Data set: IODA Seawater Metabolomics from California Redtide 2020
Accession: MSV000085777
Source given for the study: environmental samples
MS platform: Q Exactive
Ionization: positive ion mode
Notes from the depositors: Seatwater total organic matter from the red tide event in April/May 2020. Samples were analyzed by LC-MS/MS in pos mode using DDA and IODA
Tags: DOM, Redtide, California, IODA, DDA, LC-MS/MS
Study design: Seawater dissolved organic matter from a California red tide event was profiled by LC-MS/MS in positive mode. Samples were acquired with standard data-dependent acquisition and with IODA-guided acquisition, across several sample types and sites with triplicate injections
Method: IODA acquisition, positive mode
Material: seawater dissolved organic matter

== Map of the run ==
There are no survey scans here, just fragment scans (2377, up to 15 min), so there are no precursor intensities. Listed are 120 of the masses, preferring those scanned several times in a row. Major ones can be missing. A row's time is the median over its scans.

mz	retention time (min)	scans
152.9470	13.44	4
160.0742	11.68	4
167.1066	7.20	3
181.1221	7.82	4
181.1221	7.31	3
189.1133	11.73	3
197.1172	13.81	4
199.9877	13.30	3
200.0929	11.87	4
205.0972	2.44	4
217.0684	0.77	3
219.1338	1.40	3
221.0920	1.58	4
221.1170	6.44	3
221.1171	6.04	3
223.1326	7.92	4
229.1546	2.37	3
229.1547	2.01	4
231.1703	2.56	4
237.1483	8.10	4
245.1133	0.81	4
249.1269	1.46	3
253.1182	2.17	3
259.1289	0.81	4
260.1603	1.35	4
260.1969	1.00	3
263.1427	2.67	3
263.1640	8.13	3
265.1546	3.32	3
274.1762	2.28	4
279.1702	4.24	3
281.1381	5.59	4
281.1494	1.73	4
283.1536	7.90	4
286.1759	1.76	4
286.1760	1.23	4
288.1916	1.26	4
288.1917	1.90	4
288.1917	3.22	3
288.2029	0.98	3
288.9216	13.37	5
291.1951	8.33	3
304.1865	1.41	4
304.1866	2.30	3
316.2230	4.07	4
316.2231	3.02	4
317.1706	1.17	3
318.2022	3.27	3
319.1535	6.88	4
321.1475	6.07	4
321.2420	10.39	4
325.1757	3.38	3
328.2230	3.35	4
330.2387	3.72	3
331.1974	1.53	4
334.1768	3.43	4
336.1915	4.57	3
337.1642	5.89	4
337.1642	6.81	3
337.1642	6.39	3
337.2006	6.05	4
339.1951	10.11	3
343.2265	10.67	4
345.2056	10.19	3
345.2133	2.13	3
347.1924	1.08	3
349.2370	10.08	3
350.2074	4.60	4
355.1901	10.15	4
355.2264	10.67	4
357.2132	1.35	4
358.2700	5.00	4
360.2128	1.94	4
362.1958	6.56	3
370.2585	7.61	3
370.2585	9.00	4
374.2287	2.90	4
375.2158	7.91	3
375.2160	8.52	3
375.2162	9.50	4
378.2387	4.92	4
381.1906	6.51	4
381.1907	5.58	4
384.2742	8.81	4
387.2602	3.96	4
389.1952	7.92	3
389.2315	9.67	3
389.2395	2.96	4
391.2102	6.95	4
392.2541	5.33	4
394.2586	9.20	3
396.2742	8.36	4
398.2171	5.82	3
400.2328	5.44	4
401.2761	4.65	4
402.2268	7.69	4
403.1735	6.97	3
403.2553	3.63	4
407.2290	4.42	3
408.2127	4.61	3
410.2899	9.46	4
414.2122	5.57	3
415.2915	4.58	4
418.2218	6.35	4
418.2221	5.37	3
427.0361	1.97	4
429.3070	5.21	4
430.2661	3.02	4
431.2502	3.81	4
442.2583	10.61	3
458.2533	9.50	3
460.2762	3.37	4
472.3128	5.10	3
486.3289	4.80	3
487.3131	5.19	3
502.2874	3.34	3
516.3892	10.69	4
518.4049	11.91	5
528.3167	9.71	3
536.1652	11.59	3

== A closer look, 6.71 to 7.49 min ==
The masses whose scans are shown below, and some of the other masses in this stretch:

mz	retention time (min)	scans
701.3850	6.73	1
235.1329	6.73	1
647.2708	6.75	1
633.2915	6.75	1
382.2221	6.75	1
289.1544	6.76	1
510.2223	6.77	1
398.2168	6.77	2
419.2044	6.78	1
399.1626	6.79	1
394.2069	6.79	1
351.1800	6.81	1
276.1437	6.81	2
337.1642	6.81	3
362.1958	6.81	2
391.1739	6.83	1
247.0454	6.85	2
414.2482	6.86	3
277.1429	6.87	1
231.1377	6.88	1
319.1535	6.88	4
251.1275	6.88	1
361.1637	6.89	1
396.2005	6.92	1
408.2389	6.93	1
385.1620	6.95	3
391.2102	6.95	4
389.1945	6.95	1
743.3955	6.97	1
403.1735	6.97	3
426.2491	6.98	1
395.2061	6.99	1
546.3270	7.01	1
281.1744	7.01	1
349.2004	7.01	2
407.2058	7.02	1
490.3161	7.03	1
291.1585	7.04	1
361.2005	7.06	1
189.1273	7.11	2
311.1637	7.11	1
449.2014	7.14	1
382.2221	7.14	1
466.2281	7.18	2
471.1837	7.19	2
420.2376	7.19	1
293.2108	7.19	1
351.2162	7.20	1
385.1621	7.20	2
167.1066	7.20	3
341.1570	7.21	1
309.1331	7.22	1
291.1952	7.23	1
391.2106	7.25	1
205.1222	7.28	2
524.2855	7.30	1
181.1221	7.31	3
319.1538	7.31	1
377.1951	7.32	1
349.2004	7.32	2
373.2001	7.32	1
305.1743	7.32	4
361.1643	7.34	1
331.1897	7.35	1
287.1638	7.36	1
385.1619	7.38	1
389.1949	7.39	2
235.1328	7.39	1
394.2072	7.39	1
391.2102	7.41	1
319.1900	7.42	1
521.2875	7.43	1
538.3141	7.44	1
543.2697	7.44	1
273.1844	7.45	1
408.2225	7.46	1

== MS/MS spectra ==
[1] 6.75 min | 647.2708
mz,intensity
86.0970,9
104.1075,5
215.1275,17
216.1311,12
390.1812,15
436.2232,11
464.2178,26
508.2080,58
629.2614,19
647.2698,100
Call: Fragments: 508.2080 C27H30N3O7+, 464.2178 C26H30N3O5+. C34H39N4O9+; most likely C34H38N4O9 as [M+H]+. No structure assigned. Confidence 0.95. Class: Tetrapyrroles and derivatives.

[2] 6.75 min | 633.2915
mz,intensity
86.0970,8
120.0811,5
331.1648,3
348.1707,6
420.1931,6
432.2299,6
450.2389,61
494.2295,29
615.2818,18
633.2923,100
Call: Fragments: 615.2818 C34H39N4O7+, 494.2295 C27H32N3O6+, 450.2389 C26H32N3O4+, 420.1931 C24H26N3O4+, 348.1707 C21H22N3O2+, 86.0970 C5H12N+. C34H41N4O8+; most likely C34H40N4O8 as [M+H]+. No structure assigned. Confidence 0.96. Class: Tetrapyrroles and derivatives.

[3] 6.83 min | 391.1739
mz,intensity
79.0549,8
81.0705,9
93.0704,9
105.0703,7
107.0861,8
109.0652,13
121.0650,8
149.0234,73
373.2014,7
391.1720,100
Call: Best ion formula, uncertain: C19H28NaO7+. This scan alone may not settle the call. Confidence 0.74.

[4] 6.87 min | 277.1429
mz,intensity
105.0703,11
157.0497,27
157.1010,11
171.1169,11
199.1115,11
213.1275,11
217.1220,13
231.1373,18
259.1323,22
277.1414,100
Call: Precursor loses H2O to 259.1323, CH2O2 to 231.1373, C2H4O2 to 217.1220, CH2O2 + H2O to 213.1275. Low-mass fragments fit 171.1169 C13H15+, 157.1010 C12H13+, 157.0497 C7H9O4+, 105.0703 C8H9+. No confident formula. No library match.

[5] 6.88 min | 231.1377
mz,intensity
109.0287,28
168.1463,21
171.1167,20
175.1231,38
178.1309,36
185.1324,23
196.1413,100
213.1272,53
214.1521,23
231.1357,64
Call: Precursor loses H2O to 213.1272, CH2O2 to 185.1324, C2H4O2 to 171.1167. Low-mass fragments fit 171.1167 C13H15+, 109.0287 C6H5O2+. No confident formula. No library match.

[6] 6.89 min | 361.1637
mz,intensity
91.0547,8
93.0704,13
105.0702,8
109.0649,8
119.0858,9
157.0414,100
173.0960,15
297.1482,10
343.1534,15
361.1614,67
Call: Precursor loses H2O to 343.1534. Low-mass fragments fit 119.0858 C9H11+, 109.0649 C7H9O+, 105.0702 C8H9+, 93.0704 C7H9+, 91.0547 C7H7+. No confident formula. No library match.

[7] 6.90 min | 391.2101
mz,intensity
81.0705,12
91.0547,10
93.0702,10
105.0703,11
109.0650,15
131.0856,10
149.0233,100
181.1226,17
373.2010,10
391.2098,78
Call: C22H31O6+; most likely C22H30O6 as [M+H]+. No structure assigned. This scan alone may not settle the call. Confidence 0.75.

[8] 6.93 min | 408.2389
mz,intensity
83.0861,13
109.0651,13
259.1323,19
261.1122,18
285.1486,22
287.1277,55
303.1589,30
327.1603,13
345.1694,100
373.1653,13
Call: Low-mass fragments fit 109.0651 C7H9O+, 83.0861 C6H11+. Ranked ion formulas (unconfirmed): C22H34NO6+, score 0.32. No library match.

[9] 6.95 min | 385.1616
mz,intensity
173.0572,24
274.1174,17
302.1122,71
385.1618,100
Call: Best ion formula, uncertain: C20H26NaO6+. Confidence 0.73.

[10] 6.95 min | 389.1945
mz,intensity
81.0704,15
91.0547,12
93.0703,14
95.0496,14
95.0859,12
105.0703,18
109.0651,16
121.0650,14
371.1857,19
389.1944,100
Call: Peaks explained: 371.1857 C22H27O5+, 109.0651 C7H9O+, 105.0703 C8H9+, 81.0704 C6H9+. Best ion formula, uncertain: C22H29O6+. Confidence 0.58.

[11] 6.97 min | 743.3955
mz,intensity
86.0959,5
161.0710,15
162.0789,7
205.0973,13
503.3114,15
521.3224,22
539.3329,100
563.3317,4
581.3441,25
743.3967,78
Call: Precursor loses C6H10O5 to 581.3441. Low-mass fragments fit 86.0959 C5H12N+. Ranked ion formulas (unconfirmed): C36H59N2O14+, score 0.26. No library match.

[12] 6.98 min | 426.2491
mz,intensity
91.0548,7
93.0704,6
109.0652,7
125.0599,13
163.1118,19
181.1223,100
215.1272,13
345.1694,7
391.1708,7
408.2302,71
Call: Best ion formula, uncertain: C22H36NO7+. The call may need more than this one scan. Confidence 0.57.

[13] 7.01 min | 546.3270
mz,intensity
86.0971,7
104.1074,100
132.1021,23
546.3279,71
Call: Fragments: 132.1021 C6H14NO2+, 104.1074 C5H14NO+, 86.0971 C5H12N+. Best formula C27H47NO10 as [M+H]+; not identified further.

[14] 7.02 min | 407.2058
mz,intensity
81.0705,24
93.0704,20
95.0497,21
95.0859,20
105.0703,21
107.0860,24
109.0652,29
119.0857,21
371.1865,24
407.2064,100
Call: Fragments: 371.1865 C22H27O5+, 109.0652 C7H9O+, 107.0860 C8H11+, 105.0703 C8H9+, 95.0497 C6H7O+, 81.0705 C6H9+. C22H31O7+; most likely C22H30O7 as [M+H]+. No structure assigned. Confidence 0.81.

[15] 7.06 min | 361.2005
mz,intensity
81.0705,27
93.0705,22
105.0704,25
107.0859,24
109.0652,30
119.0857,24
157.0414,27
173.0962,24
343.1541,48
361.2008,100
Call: Fragments: 109.0652 C7H9O+, 105.0704 C8H9+, 81.0705 C6H9+. Composition C21H29O5+; not identified further. Confidence 1.00.

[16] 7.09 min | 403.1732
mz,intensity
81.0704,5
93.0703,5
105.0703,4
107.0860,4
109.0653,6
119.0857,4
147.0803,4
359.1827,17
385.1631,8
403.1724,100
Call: Precursor loses H2O to 385.1631. Fragments: 385.1631 C20H26NaO6+, 359.1827 C19H28NaO5+. Best ion formula, uncertain: C20H28NaO7+. Confidence 0.60.

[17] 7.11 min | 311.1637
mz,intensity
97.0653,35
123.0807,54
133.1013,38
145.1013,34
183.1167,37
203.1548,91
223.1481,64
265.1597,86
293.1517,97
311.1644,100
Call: Precursor loses CH2O2 to 265.1597. Peaks explained: 265.1597 C19H21O+, 223.1481 C17H19+. Composition C20H23O3+; not identified further. Confidence 1.00.
Chance of each structure for C20H24O4 [M+H-H2O]+: Crocetin, CC(C=CC=C(C)C(=O)O)=CC=CC=C(C)C=CC=C(C)C(=O)O: 34% | other: 66%

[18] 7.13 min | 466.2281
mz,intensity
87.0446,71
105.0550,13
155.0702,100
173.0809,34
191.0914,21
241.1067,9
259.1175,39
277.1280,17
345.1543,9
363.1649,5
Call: Assigned ions: 155.0702 C8H11O3+, 87.0446 C4H7O2+. [M+NH4]+ of C20H32O11, probably CC(O)CC(=O)OC(C)CC(=O)OC(C)CC(=O)OC(C)CC(=O)OC(C)CC(=O)O. Confidence 0.74. Class: Carboxylic acids and derivatives.
Chance of each structure for C20H32O11 [M+NH4]+: CC(O)CC(=O)OC(C)CC(=O)OC(C)CC(=O)OC(C)CC(=O)OC(C)CC(=O)O: 74% | other: 26%

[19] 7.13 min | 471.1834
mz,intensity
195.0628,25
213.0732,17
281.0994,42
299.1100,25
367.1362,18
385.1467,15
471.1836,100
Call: Comes out with scan 18, and the two masses fit one molecule, C20H32O11, as [M+NH4]+ there and [M+Na]+ here. Fragment formulas: 385.1467 C16H26NaO9+, 367.1362 C16H24NaO8+, 299.1100 C12H20NaO7+, 281.0994 C12H18NaO6+, 213.0732 C8H14NaO5+, 195.0628 C8H12NaO4+. [M+Na]+ of C20H32O11, probably CC(O)CC(=O)OC(C)CC(=O)OC(C)CC(=O)OC(C)CC(=O)OC(C)CC(=O)O. Confidence 0.78. Class: Carboxylic acids and derivatives.
Chance of each structure for C20H32O11 [M+Na]+: CC(O)CC(=O)OC(C)CC(=O)OC(C)CC(=O)OC(C)CC(=O)OC(C)CC(=O)O: 78% | other: 22%

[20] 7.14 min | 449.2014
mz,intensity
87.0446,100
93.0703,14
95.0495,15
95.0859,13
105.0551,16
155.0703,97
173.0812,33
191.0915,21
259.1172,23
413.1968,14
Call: Appears at about the same time as scan 18, and together they fit one molecule, C20H32O11, as [M+NH4]+ there and [M+H]+ here. Fragment formulas: 155.0703 C8H11O3+, 87.0446 C4H7O2+. Tentatively CC(O)CC(=O)OC(C)CC(=O)OC(C)CC(=O)OC(C)CC(=O)OC(C)CC(=O)O or a related isomer (C20H32O11, [M+H]+). Confidence 0.51. Class: Carboxylic acids and derivatives.
Chance of each structure for C20H32O11 [M+H]+: CC(O)CC(=O)OC(C)CC(=O)OC(C)CC(=O)OC(C)CC(=O)OC(C)CC(=O)O: 31% | other: 69%

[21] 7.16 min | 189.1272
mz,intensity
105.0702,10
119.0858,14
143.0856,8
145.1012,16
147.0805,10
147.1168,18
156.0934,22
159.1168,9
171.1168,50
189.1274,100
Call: Peaks explained: 171.1168 C13H15+, 147.1168 C11H15+, 119.0858 C9H11+. Composition C13H17O+; not identified further. Possibly formed in the source. Confidence 1.00.

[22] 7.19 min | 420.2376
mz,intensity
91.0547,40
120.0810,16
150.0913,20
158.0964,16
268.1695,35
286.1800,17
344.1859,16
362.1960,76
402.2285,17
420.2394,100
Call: Fragments: 362.1960 C20H28NO5+, 91.0547 C7H7+. C23H34NO6+; most likely C23H33NO6 as [M+H]+. No structure assigned. Confidence 0.88.

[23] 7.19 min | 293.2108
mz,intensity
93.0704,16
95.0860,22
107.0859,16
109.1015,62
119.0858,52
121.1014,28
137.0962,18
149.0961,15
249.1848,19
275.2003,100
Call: Peaks explained: 275.2003 C18H27O2+, 119.0858 C9H11+, 109.1015 C8H13+, 95.0860 C7H11+. Composition C18H29O3+; not identified further. Confidence 1.00.

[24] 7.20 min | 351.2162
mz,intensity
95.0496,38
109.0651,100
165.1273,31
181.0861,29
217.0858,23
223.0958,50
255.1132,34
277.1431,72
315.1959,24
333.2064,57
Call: Assigned ions: 333.2064 C20H29O4+, 277.1431 C16H21O4+, 109.0651 C7H9O+. Composition C20H31O5+; not identified further. Confidence 1.00.

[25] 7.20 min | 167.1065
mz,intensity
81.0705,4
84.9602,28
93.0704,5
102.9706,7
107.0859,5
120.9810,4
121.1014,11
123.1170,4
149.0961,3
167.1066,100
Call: Precursor loses H2O to 149.0961, CO2 to 123.1170, C2H4O2 to 107.0859. Fragments: 123.1170 C9H15+, 107.0859 C8H11+, 93.0704 C7H9+, 81.0705 C6H9+. C10H15O2+; most likely C10H14O2 as [M+H]+. No structure assigned.

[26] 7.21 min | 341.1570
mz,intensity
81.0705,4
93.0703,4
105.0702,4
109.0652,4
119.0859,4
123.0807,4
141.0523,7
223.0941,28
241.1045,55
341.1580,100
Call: Best ion formula, uncertain: C15H26NaO7+. The call may need more than this one scan. Confidence 0.63.

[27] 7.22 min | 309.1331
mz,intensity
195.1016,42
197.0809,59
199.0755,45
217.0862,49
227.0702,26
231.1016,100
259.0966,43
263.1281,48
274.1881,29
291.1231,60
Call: Assigned ions: 291.1231 C16H19O5+, 231.1016 C14H15O3+, 217.0862 C13H13O3+, 197.0809 C10H13O4+. Composition C16H21O6+; not identified further. Confidence 1.00.

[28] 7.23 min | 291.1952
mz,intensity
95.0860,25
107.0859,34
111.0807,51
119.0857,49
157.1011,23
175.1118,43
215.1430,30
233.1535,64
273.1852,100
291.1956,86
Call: Fragments: 273.1852 C18H25O2+, 233.1535 C15H21O2+, 175.1118 C12H15O+, 119.0857 C9H11+, 111.0807 C7H11O+, 107.0859 C8H11+. Composition C18H27O3+; not identified further. Confidence 1.00.

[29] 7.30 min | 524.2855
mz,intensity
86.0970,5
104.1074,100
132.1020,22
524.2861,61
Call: Low-mass fragments fit 132.1020 C6H14NO2+, 104.1074 C5H14NO+. Possible markers: 104.1074 (choline). Ranked ion formulas (unconfirmed): C27H42NO9+, score 0.84. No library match.

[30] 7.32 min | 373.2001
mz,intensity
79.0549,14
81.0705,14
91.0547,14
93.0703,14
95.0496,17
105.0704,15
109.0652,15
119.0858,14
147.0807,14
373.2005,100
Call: Assigned product ions: 119.0858 C9H11+, 109.0652 C7H9O+, 105.0704 C8H9+, 95.0496 C6H7O+, 91.0547 C7H7+, 81.0705 C6H9+. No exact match. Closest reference: Canrenoic acid, CC12CCC(=O)C=C1C=CC1C2CCC2(C)C1CCC2(O)CCC(=O)O ([M+H]+ 359.2217), shifted by +13.9793 (+O -H2). That gives C22H28O5 ([M+H]+). Treat the relationship as a lead only.

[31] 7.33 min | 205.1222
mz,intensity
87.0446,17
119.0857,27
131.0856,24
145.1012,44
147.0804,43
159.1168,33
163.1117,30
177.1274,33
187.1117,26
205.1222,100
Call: Composition C13H17O2+; not identified further. Confidence 1.00.

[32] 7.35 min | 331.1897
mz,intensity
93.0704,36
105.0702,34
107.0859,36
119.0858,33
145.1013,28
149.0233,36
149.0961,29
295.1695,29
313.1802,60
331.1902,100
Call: Peaks explained: 313.1802 C20H25O3+, 107.0859 C8H11+. Composition C20H27O4+; not identified further. Confidence 0.99.

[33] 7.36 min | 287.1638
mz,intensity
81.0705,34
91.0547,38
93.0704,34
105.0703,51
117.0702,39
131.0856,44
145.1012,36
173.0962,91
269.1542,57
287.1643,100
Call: Peaks explained: 269.1542 C18H21O2+, 173.0962 C12H13O+, 131.0856 C10H11+, 105.0703 C8H9+. Composition C18H23O3+; not identified further. Confidence 1.00.

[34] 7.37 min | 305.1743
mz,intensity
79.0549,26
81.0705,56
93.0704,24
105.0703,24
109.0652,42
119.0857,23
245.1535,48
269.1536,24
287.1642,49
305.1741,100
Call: Fragment formulas: 287.1642 C18H23O3+, 245.1535 C16H21O2+, 109.0652 C7H9O+, 81.0705 C6H9+. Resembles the [M+H-2H2O]+ spectrum of Dihydroartemisinin (CC1CCC2C(C)C(O)OC3OC4(C)CCC1C32OO4, m/z 249.1485); the precursor differs by +C3H4O. Ion formula C18H25O4+. The formula is firmer than the structure.

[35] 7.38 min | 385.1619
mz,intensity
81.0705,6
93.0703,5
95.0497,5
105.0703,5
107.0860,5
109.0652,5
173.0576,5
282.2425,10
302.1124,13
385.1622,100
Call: Fragments: 109.0652 C7H9O+, 81.0705 C6H9+. C20H26NaO6+; most likely C20H26O6 as [M+Na]+. No structure assigned. Confidence 0.93.

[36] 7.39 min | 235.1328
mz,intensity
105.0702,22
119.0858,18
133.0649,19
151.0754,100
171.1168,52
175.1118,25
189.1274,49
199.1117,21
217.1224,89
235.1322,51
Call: Peaks explained: 217.1224 C14H17O2+, 151.0754 C9H11O2+. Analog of Terrecyclic Acid (C=C1C(=O)CC2C3CCC(C(=O)O)C12CC3(C)C); mass difference -14.0157, -CH2. So [M+H]+ of C14H18O3. Most simply one CH2 fewer (demethylated form or lower homolog), position undetermined. The formula is firmer than the structure.

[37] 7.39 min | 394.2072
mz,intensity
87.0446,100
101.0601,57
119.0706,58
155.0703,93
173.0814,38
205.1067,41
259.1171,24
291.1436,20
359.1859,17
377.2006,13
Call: Fragments: 155.0703 C8H11O3+, 119.0706 C5H11O3+, 101.0601 C5H9O2+, 87.0446 C4H7O2+. C17H32NO9+; most likely C17H28O9 as [M+NH4]+. No structure assigned. Confidence 0.97. Class: Carboxylic acids and derivatives.

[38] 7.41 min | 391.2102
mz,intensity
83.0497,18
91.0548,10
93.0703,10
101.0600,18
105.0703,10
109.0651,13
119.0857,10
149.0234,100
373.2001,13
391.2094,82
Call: Precursor loses H2O to 373.2001. Ranked ion formulas (unconfirmed): C22H31O6+, score 0.86. If C22H31O6+: fragment formulas: 149.0234 C8H5O3+, 83.0497 C5H7O+. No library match.

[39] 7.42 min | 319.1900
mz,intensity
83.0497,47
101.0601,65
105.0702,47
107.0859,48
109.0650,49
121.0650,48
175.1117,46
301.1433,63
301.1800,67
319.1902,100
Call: Fragments: 301.1800 C19H25O3+, 109.0650 C7H9O+, 101.0601 C5H9O2+. Composition C19H27O4+; not identified further. Confidence 1.00.

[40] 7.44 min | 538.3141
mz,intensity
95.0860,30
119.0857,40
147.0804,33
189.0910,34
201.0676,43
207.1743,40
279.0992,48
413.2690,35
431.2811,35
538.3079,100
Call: Ranked ion formulas (unconfirmed): C25H49NO9P+, score 0.54. Top candidate: [M+H]+ of C25H48NO9P. If C25H49NO9P+: assigned ions: 279.0992 C11H20O6P+, 207.1743 C14H23O+, 201.0676 C9H14O3P+, 189.0910 C12H13O2+, 147.0804 C10H11O+, 119.0857 C9H11+. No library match.

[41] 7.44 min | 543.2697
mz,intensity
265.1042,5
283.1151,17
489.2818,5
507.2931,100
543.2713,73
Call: Precursor loses HCl to 507.2931. Best ion formula, uncertain: C26H45ClNaO8+. Confidence 0.68.

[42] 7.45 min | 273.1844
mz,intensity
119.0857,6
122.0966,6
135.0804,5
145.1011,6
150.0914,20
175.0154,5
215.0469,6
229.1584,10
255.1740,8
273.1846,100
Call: Precursor loses H2O to 255.1740. Fragments: 255.1740 C18H23O+, 229.1584 C16H21O+, 119.0857 C9H11+. Composition C18H25O2+; not identified further. Confidence 1.00.

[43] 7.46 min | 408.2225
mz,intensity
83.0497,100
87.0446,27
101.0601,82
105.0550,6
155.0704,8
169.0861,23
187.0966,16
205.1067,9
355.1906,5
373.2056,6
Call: Peaks explained: 101.0601 C5H9O2+, 83.0497 C5H7O+. C18H34NO9+; most likely C18H30O9 as [M+NH4]+. No structure assigned. Confidence 0.97. Class: Carboxylic acids and derivatives.

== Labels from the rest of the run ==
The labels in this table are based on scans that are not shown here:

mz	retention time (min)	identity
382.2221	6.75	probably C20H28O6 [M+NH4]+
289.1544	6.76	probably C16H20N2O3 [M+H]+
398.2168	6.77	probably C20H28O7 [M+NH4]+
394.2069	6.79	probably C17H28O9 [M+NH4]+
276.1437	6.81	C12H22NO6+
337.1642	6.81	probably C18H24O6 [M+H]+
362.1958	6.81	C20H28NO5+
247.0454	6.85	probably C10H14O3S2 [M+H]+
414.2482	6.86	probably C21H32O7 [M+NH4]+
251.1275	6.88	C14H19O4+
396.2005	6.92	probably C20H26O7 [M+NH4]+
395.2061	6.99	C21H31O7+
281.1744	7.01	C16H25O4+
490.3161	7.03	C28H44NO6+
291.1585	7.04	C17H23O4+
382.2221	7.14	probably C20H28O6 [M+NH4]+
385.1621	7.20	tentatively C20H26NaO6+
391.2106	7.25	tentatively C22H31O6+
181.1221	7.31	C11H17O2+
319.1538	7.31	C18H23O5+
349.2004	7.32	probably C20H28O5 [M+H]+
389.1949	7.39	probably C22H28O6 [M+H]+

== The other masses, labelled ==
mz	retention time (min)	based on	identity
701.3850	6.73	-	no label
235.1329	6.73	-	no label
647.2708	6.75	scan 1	probably C34H38N4O9 [M+H]+
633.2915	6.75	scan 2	probably C34H40N4O8 [M+H]+
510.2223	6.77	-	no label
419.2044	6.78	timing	probably [M+Na]+ of the molecule that gives 414.2482 (C21H32O7)
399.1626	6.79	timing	probably [M+Na]+ of the molecule that gives 394.2069 (C17H28O9)
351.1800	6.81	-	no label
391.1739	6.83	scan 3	tentatively C19H28NaO7+
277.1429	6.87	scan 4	no label
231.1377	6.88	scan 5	no label
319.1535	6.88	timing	probably [M+H-H2O]+ of the molecule that gives 337.1642 (C18H24O6)
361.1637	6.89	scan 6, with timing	probably [M+H-H2O]+ of the molecule that gives 396.2005 (C20H26O7)
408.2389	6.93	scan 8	no label
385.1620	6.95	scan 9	tentatively C20H26NaO6+
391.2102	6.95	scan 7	probably C22H30O6 [M+H]+
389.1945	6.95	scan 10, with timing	probably [M+H-H2O]+ of the molecule that gives 407.2058 (C22H30O7)
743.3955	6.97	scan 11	no label
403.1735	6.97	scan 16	tentatively C20H28NaO7+
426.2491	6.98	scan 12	tentatively C22H36NO7+
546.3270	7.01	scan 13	probably C27H47NO10 [M+H]+
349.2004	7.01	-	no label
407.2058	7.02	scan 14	probably C22H30O7 [M+H]+
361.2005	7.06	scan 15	C21H29O5+
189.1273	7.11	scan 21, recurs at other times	C13H17O+ (perhaps background, or a peak's tail)
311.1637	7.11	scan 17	C20H23O3+
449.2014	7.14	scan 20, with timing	probably [M+H]+ of the molecule that gives 466.2281 (C20H32O11)
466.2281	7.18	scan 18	likely CC(O)CC(=O)OC(C)CC(=O)OC(C)CC(=O)OC(C)CC(=O)OC(C)CC(=O)O, C20H32O11 [M+NH4]+
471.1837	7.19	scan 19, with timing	probably [M+Na]+ of the molecule that gives 466.2281 (C20H32O11)
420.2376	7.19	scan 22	probably C23H33NO6 [M+H]+
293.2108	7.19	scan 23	C18H29O3+
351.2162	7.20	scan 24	C20H31O5+
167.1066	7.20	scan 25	probably C10H14O2 [M+H]+
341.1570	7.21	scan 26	tentatively C15H26NaO7+
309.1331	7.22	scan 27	C16H21O6+
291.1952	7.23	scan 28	C18H27O3+
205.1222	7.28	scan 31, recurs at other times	C13H17O2+ (perhaps background, or a peak's tail)
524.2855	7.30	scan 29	no label
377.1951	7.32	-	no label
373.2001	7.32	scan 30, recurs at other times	probably C22H28O5 [M+H]+ (perhaps background, or a peak's tail)
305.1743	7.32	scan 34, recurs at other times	C18H25O4+ (perhaps background, or a peak's tail)
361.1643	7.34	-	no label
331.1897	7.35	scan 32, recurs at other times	C20H27O4+ (perhaps background, or a peak's tail)
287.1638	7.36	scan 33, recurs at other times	C18H23O3+ (perhaps background, or a peak's tail)
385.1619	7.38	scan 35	probably C20H26O6 [M+Na]+
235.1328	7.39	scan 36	probably C14H18O3 [M+H]+
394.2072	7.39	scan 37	probably C17H28O9 [M+NH4]+
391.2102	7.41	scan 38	no label
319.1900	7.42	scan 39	C19H27O4+
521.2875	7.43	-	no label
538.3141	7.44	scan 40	no label
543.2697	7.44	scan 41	tentatively C26H45ClNaO8+
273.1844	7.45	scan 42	C18H25O2+
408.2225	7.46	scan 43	probably C18H30O9 [M+NH4]+

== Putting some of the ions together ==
- At 6.79 min, 2 masses probably come from one molecule, C17H28O9: 394.2069 [M+NH4]+ and 399.1626 [M+Na]+.
- At 6.81 min, 2 masses probably come from one molecule, C18H24O6: 337.1642 [M+H]+ and 319.1535 [M+H-H2O]+.
- At 6.86 min, 2 masses probably come from one molecule, C21H32O7: 414.2482 [M+NH4]+ and 419.2044 [M+Na]+.
- At 6.92 min, 2 masses probably come from one molecule, C20H26O7: 396.2005 [M+NH4]+ and 361.1637 [M+H-H2O]+.
- At 7.02 min, 2 masses probably come from one molecule, C22H30O7: 407.2058 [M+H]+ and 389.1945 [M+H-H2O]+.
- At 7.18 min, 3 masses probably come from one molecule, likely CC(O)CC(=O)OC(C)CC(=O)OC(C)CC(=O)OC(C)CC(=O)OC(C)CC(=O)O (C20H32O11): 466.2281 [M+NH4]+, 449.2014 [M+H]+ and 471.1837 [M+Na]+.